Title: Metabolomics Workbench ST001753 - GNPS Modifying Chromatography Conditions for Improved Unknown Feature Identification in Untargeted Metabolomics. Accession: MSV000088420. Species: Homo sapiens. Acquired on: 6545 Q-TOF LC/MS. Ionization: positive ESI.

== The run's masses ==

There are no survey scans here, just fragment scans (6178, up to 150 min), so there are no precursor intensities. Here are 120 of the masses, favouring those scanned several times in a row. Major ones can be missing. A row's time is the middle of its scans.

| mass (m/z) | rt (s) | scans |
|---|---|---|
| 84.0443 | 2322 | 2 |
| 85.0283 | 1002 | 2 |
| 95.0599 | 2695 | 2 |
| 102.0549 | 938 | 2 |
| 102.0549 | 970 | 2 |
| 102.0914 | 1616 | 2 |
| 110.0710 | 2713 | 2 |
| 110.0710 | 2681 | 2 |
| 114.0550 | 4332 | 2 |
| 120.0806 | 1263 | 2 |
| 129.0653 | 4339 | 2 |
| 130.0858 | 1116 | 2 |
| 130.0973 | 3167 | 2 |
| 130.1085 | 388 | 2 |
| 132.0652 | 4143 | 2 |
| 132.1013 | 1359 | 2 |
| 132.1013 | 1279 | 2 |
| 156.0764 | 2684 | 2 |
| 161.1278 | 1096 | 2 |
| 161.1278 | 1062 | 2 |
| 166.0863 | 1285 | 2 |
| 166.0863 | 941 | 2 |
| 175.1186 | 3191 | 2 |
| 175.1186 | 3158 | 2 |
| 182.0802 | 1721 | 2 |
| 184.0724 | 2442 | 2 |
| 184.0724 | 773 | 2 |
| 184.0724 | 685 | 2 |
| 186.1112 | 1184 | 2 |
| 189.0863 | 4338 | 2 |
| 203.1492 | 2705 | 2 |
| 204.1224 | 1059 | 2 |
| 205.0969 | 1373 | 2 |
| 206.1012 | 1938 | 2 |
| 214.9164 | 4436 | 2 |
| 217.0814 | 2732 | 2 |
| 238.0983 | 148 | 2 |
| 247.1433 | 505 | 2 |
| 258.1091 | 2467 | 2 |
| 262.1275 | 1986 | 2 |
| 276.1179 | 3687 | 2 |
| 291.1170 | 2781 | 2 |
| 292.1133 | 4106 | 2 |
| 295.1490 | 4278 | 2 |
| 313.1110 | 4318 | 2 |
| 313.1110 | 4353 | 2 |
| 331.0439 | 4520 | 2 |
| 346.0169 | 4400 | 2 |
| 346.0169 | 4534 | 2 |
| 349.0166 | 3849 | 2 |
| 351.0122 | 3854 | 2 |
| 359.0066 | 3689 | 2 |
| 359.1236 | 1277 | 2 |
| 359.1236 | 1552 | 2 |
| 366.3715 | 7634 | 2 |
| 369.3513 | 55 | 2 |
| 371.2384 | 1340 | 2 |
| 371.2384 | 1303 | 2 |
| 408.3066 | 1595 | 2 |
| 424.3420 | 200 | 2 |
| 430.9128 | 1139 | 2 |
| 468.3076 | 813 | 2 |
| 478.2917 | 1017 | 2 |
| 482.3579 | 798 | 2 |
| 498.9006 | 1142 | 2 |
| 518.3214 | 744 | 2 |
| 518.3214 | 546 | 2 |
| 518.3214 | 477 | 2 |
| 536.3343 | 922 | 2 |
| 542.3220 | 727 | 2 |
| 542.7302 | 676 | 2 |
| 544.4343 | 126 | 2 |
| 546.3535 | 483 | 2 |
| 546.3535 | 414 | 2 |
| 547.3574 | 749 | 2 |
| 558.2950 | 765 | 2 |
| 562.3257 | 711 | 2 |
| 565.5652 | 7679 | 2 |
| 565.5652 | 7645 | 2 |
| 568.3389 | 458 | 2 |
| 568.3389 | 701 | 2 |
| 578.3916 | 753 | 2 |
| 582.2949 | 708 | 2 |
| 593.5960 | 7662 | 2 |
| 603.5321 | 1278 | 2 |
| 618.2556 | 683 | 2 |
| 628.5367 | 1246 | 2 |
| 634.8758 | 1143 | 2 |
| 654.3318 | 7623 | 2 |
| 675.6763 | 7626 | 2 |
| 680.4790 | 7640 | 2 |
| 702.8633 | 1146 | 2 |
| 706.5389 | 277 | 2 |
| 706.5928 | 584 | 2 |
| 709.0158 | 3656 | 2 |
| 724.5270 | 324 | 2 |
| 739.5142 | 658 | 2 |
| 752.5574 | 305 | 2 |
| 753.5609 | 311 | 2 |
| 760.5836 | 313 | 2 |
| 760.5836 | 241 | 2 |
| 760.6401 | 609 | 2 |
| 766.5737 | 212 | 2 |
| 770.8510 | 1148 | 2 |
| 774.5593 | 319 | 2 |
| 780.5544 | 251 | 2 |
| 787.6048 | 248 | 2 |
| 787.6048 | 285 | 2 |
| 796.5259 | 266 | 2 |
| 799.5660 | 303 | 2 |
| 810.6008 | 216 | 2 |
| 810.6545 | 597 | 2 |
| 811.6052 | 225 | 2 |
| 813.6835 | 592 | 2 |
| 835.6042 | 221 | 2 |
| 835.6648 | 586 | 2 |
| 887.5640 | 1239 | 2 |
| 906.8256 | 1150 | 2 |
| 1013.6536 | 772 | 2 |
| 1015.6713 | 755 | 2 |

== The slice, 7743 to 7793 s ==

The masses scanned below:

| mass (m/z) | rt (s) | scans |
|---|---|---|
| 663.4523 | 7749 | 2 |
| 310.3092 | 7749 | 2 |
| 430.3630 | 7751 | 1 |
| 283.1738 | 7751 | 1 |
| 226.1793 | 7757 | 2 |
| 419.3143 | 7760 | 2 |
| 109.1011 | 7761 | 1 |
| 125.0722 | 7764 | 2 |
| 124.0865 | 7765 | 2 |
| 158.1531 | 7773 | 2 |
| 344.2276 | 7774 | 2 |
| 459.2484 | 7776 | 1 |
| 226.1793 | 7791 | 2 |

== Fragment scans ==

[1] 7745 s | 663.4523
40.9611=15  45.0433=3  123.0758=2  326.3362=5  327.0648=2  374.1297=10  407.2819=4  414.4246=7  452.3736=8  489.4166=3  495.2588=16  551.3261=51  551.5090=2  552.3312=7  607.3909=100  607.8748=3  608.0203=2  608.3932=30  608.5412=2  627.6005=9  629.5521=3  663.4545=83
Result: C42H64O4P+; most likely C42H63O4P as [M+H]+. No structure assigned. This scan alone may not settle the call. Confidence 0.81.
Possible structures for C42H63O4P [M+H]+ (probability): Tris(2,4-di-tert-butylphenyl)phosphate, CC(C)(C)c1ccc(OP(=O)(Oc2ccc(C(C)(C)C)cc2C(C)(C)C)Oc2ccc(C(C)(C)C)cc2C(C)(C)C)c(C(C)(C)C)c1 (15%) | other (85%)
Peaks: 551.3261: C34H48O4P+ | 607.3909: C38H56O4P+ (C4H8 lost) | 663.4545: precursor

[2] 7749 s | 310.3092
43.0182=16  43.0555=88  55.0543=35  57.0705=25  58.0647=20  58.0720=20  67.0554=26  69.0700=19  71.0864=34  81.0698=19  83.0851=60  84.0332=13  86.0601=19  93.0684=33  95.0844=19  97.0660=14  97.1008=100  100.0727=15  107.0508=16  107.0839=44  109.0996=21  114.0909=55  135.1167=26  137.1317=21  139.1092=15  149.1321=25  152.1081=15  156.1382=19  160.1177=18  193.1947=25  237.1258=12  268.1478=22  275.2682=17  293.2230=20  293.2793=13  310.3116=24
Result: The ion is C20H40NO+. Confidence 0.98.
Peaks: 43.0182: C2H3O+ | 55.0543: C4H7+ | 57.0705: C4H9+ | 58.0647: C3H8N+ | 69.0700: C5H9+ | 71.0864: C5H11+ | 81.0698: C6H9+ | 83.0851: C6H11+ | 86.0601: C4H8NO+ | 95.0844: C7H11+ | 97.1008: C7H13+ | 114.0909: C6H12NO+ | 135.1167: C10H15+ | 137.1317: C10H17+ | 149.1321: C11H17+ | 156.1382: C9H18NO+ | 193.1947: C14H25+ | 310.3116: precursor

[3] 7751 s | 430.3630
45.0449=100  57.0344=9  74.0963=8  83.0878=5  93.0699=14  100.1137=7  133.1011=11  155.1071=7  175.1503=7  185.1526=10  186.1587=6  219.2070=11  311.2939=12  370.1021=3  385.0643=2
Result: Candidate ion formulas, none certain: C23H48N3O4+, score 0.61. Top candidate: [M+H]+ of C23H47N3O4. If C23H48N3O4+: assigned ions: 311.2939 C20H39O2+, 219.2070 C11H27N2O2+, 186.1587 C9H20N3O+, 185.1526 C11H21O2+, 155.1071 C9H15O2+, 133.1011 C10H13+, 93.0699 C7H9+, 74.0963 C4H12N+.

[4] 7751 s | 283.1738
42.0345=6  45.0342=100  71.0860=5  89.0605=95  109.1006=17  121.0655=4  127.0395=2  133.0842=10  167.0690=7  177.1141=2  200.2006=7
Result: [M+H]+ of C12H26O7: Hexaethylene glycol, OCCOCCOCCOCCOCCOCCO. Confidence 0.93. Likely class: Organooxygen compounds.
Possible structures for C12H26O7 [M+H]+ (probability): Hexaethylene glycol, OCCOCCOCCOCCOCCOCCO (93%) | other (7%)
Peaks: 45.0342: C2H5O+ | 71.0860: C5H11+ | 89.0605: C4H9O2+ | 109.1006: C8H13+ | 121.0655: C8H9O+ | 167.0690: C9H11O3+

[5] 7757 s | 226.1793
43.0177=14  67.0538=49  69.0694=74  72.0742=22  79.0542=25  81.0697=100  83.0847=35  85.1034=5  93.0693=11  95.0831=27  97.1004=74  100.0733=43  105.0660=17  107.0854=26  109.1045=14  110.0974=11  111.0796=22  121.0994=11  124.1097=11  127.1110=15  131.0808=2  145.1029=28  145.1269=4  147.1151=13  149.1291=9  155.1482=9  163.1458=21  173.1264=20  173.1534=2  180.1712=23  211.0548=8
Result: The ion is C13H24NO2+. Confidence 1.00.
Peaks: 43.0177: C2H3O+ | 67.0538: C5H7+ | 69.0694: C5H9+ | 79.0542: C6H7+ | 81.0697: C6H9+ | 83.0847: C6H11+ | 93.0693: C7H9+ | 97.1004: C7H13+ | 107.0854: C8H11+ | 111.0796: C7H11O+ | 127.1110: C8H15O+ (C5H9NO lost)

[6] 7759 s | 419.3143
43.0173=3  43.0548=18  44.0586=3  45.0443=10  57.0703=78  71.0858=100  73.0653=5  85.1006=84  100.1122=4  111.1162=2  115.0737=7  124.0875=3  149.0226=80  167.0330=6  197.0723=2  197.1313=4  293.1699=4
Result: Level 2: Bis(3,5,5-trimethylhexyl) phthalate | C26H42O4 | [M+H]+ | CC(CCOC(=O)c1ccccc1C(=O)OCCC(C)CC(C)(C)C)CC(C)(C)C Alternative with the same formula: Diisononyl phthalate (CC(C)CCCCCCOC(=O)c1ccccc1C(=O)OCCCCCCC(C)C).
Peaks: 43.0548: C3H7+ | 57.0703: C4H9+ | 71.0858: C5H11+ | 85.1006: C6H13+ | 149.0226: C8H5O3+ | 167.0330: C8H7O4+

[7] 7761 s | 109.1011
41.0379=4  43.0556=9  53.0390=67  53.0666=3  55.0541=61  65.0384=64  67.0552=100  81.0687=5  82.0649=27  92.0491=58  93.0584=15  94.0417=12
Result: Ion formula probably C8H13+. The call may need more than this one scan.

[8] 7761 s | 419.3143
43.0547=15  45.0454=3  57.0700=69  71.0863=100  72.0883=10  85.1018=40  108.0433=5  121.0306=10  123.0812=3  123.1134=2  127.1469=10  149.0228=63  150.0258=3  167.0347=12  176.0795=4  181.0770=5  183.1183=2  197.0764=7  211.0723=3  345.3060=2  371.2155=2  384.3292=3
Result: Level 2: Bis(3,5,5-trimethylhexyl) phthalate | C26H42O4 | [M+H]+ | CC(CCOC(=O)c1ccccc1C(=O)OCCC(C)CC(C)(C)C)CC(C)(C)C Alternative with the same formula: Diisononyl phthalate (CC(C)CCCCCCOC(=O)c1ccccc1C(=O)OCCCCCCC(C)C).
Peaks: 43.0547: C3H7+ | 57.0700: C4H9+ | 71.0863: C5H11+ | 85.1018: C6H13+ | 127.1469: C9H19+ | 149.0228: C8H5O3+

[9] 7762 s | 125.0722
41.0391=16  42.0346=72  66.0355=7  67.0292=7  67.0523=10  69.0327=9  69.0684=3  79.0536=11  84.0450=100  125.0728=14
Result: The ion is C6H9N2O+. Confidence 0.92.
Peaks: 41.0391: C3H5+ (C3H4N2O lost) | 42.0346: C2H4N+ (C4H5NO lost) | 67.0292: C3H3N2+ (C3H6O lost) | 69.0327: C4H5O+ (C2H4N2 lost) | 84.0450: C4H6NO+ (C2H3N lost)

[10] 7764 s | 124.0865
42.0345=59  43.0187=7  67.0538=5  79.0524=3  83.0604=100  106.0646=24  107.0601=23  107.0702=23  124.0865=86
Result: The ion is C6H10N3+. Confidence 1.00.
Peaks: 42.0345: C2H4N+ (C4H6N2 lost) | 67.0538: C5H7+ (CH3N3 lost) | 83.0604: C4H7N2+ (C2H3N lost) | 107.0601: C6H7N2+ (NH3 lost) | 124.0865: precursor

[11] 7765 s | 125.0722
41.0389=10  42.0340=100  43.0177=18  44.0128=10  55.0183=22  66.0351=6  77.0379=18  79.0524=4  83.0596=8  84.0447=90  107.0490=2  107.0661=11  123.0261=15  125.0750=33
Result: The ion is C6H9N2O+. Confidence 0.91.
Peaks: 41.0389: C3H5+ (C3H4N2O lost) | 42.0340: C2H4N+ (C4H5NO lost) | 43.0177: C2H3O+ (C4H6N2 lost) | 44.0128: CH2NO+ (C5H7N lost) | 55.0183: C3H3O+ (C3H6N2 lost) | 83.0596: C4H7N2+ (C2H2O lost) | 84.0447: C4H6NO+ (C2H3N lost)

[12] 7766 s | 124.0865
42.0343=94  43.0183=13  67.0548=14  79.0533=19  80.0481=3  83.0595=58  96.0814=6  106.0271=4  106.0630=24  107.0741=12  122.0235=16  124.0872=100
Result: The ion is C6H10N3+. Confidence 1.00.
Peaks: 42.0343: C2H4N+ (C4H6N2 lost) | 67.0548: C5H7+ (CH3N3 lost) | 83.0595: C4H7N2+ (C2H3N lost) | 124.0872: precursor

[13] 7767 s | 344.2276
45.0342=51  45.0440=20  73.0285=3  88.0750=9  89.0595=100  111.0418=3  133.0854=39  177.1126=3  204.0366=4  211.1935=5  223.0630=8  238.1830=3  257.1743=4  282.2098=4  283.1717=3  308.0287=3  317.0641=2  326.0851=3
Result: [M+NH4]+ of C14H30O8: heptaethylene glycol, OCCOCCOCCOCCOCCOCCOCCO. Confidence 0.95. Likely class: Organooxygen compounds.
Possible structures for C14H30O8 [M+NH4]+ (probability): heptaethylene glycol, OCCOCCOCCOCCOCCOCCOCCO (95%) | other (5%)
Peaks: 45.0342: C2H5O+ | 89.0595: C4H9O2+ | 133.0854: C6H13O3+

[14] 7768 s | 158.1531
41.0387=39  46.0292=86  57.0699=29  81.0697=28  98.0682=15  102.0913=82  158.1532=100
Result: C9H20NO+; most likely C9H19NO as [M+H]+. No structure assigned. Confidence 0.97.
Peaks: 41.0387: C3H5+ | 46.0292: CH4NO+ | 57.0699: C4H9+ | 81.0697: C6H9+ | 102.0913: C5H12NO+ (C4H8 lost) | 158.1532: precursor

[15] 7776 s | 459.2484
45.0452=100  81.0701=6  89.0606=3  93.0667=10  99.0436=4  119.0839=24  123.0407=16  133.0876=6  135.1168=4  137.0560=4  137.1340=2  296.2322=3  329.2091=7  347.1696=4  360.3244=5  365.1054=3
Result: Ion formula probably C26H31N6O2+. The call may need more than this one scan. Confidence 0.55.
Peaks: 81.0701: C6H9+ | 93.0667: C2H9N2O2+

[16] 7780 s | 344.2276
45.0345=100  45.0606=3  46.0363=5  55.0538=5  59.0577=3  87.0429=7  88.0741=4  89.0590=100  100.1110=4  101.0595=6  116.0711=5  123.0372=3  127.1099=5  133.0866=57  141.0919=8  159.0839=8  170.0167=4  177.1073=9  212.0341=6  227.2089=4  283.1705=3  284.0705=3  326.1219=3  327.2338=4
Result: Small ions: 133.0866 C6H13O3+, 89.0590 C4H9O2+, 87.0429 C4H7O2+, 55.0538 C4H7+.

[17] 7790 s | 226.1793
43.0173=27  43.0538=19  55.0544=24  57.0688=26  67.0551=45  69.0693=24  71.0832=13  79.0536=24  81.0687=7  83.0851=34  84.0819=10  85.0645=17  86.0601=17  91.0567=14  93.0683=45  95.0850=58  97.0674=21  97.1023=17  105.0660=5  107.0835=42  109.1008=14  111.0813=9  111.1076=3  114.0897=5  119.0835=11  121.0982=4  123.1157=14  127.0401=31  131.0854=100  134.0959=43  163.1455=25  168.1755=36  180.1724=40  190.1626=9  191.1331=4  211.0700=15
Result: The ion is C13H24NO2+.

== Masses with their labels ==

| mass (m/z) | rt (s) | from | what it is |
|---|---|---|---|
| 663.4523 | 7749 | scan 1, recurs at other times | probably C42H63O4P [M+H]+ (perhaps background, or a peak's tail) |
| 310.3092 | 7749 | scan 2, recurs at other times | C20H40NO+ (perhaps background, or a peak's tail) |
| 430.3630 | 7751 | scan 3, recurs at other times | unlabelled (perhaps background, or a peak's tail) |
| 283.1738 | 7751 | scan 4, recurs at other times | Hexaethylene glycol, C12H26O7 [M+H]+, usually a lab contaminant (perhaps background, or a peak's tail) |
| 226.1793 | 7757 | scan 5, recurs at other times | C13H24NO2+ (perhaps background, or a peak's tail) |
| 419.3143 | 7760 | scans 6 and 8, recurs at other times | putatively Bis(3,5,5-trimethylhexyl) phthalate or an isomer, C26H42O4 [M+H]+, usually a lab contaminant (perhaps background, or a peak's tail) |
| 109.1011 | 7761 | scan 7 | tentatively C8H13+ |
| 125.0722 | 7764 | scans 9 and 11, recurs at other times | C6H9N2O+ (perhaps background, or a peak's tail) |
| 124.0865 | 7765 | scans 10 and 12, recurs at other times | C6H10N3+ (perhaps background, or a peak's tail) |
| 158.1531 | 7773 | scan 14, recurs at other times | probably C9H19NO [M+H]+ (perhaps background, or a peak's tail) |
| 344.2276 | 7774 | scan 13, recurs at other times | heptaethylene glycol, C14H30O8 [M+NH4]+, usually a lab contaminant (perhaps background, or a peak's tail) |
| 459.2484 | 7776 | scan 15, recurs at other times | tentatively C26H31N6O2+ (perhaps background, or a peak's tail) |
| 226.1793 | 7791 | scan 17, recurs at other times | probably C13H24NO2+ (perhaps background, or a peak's tail) |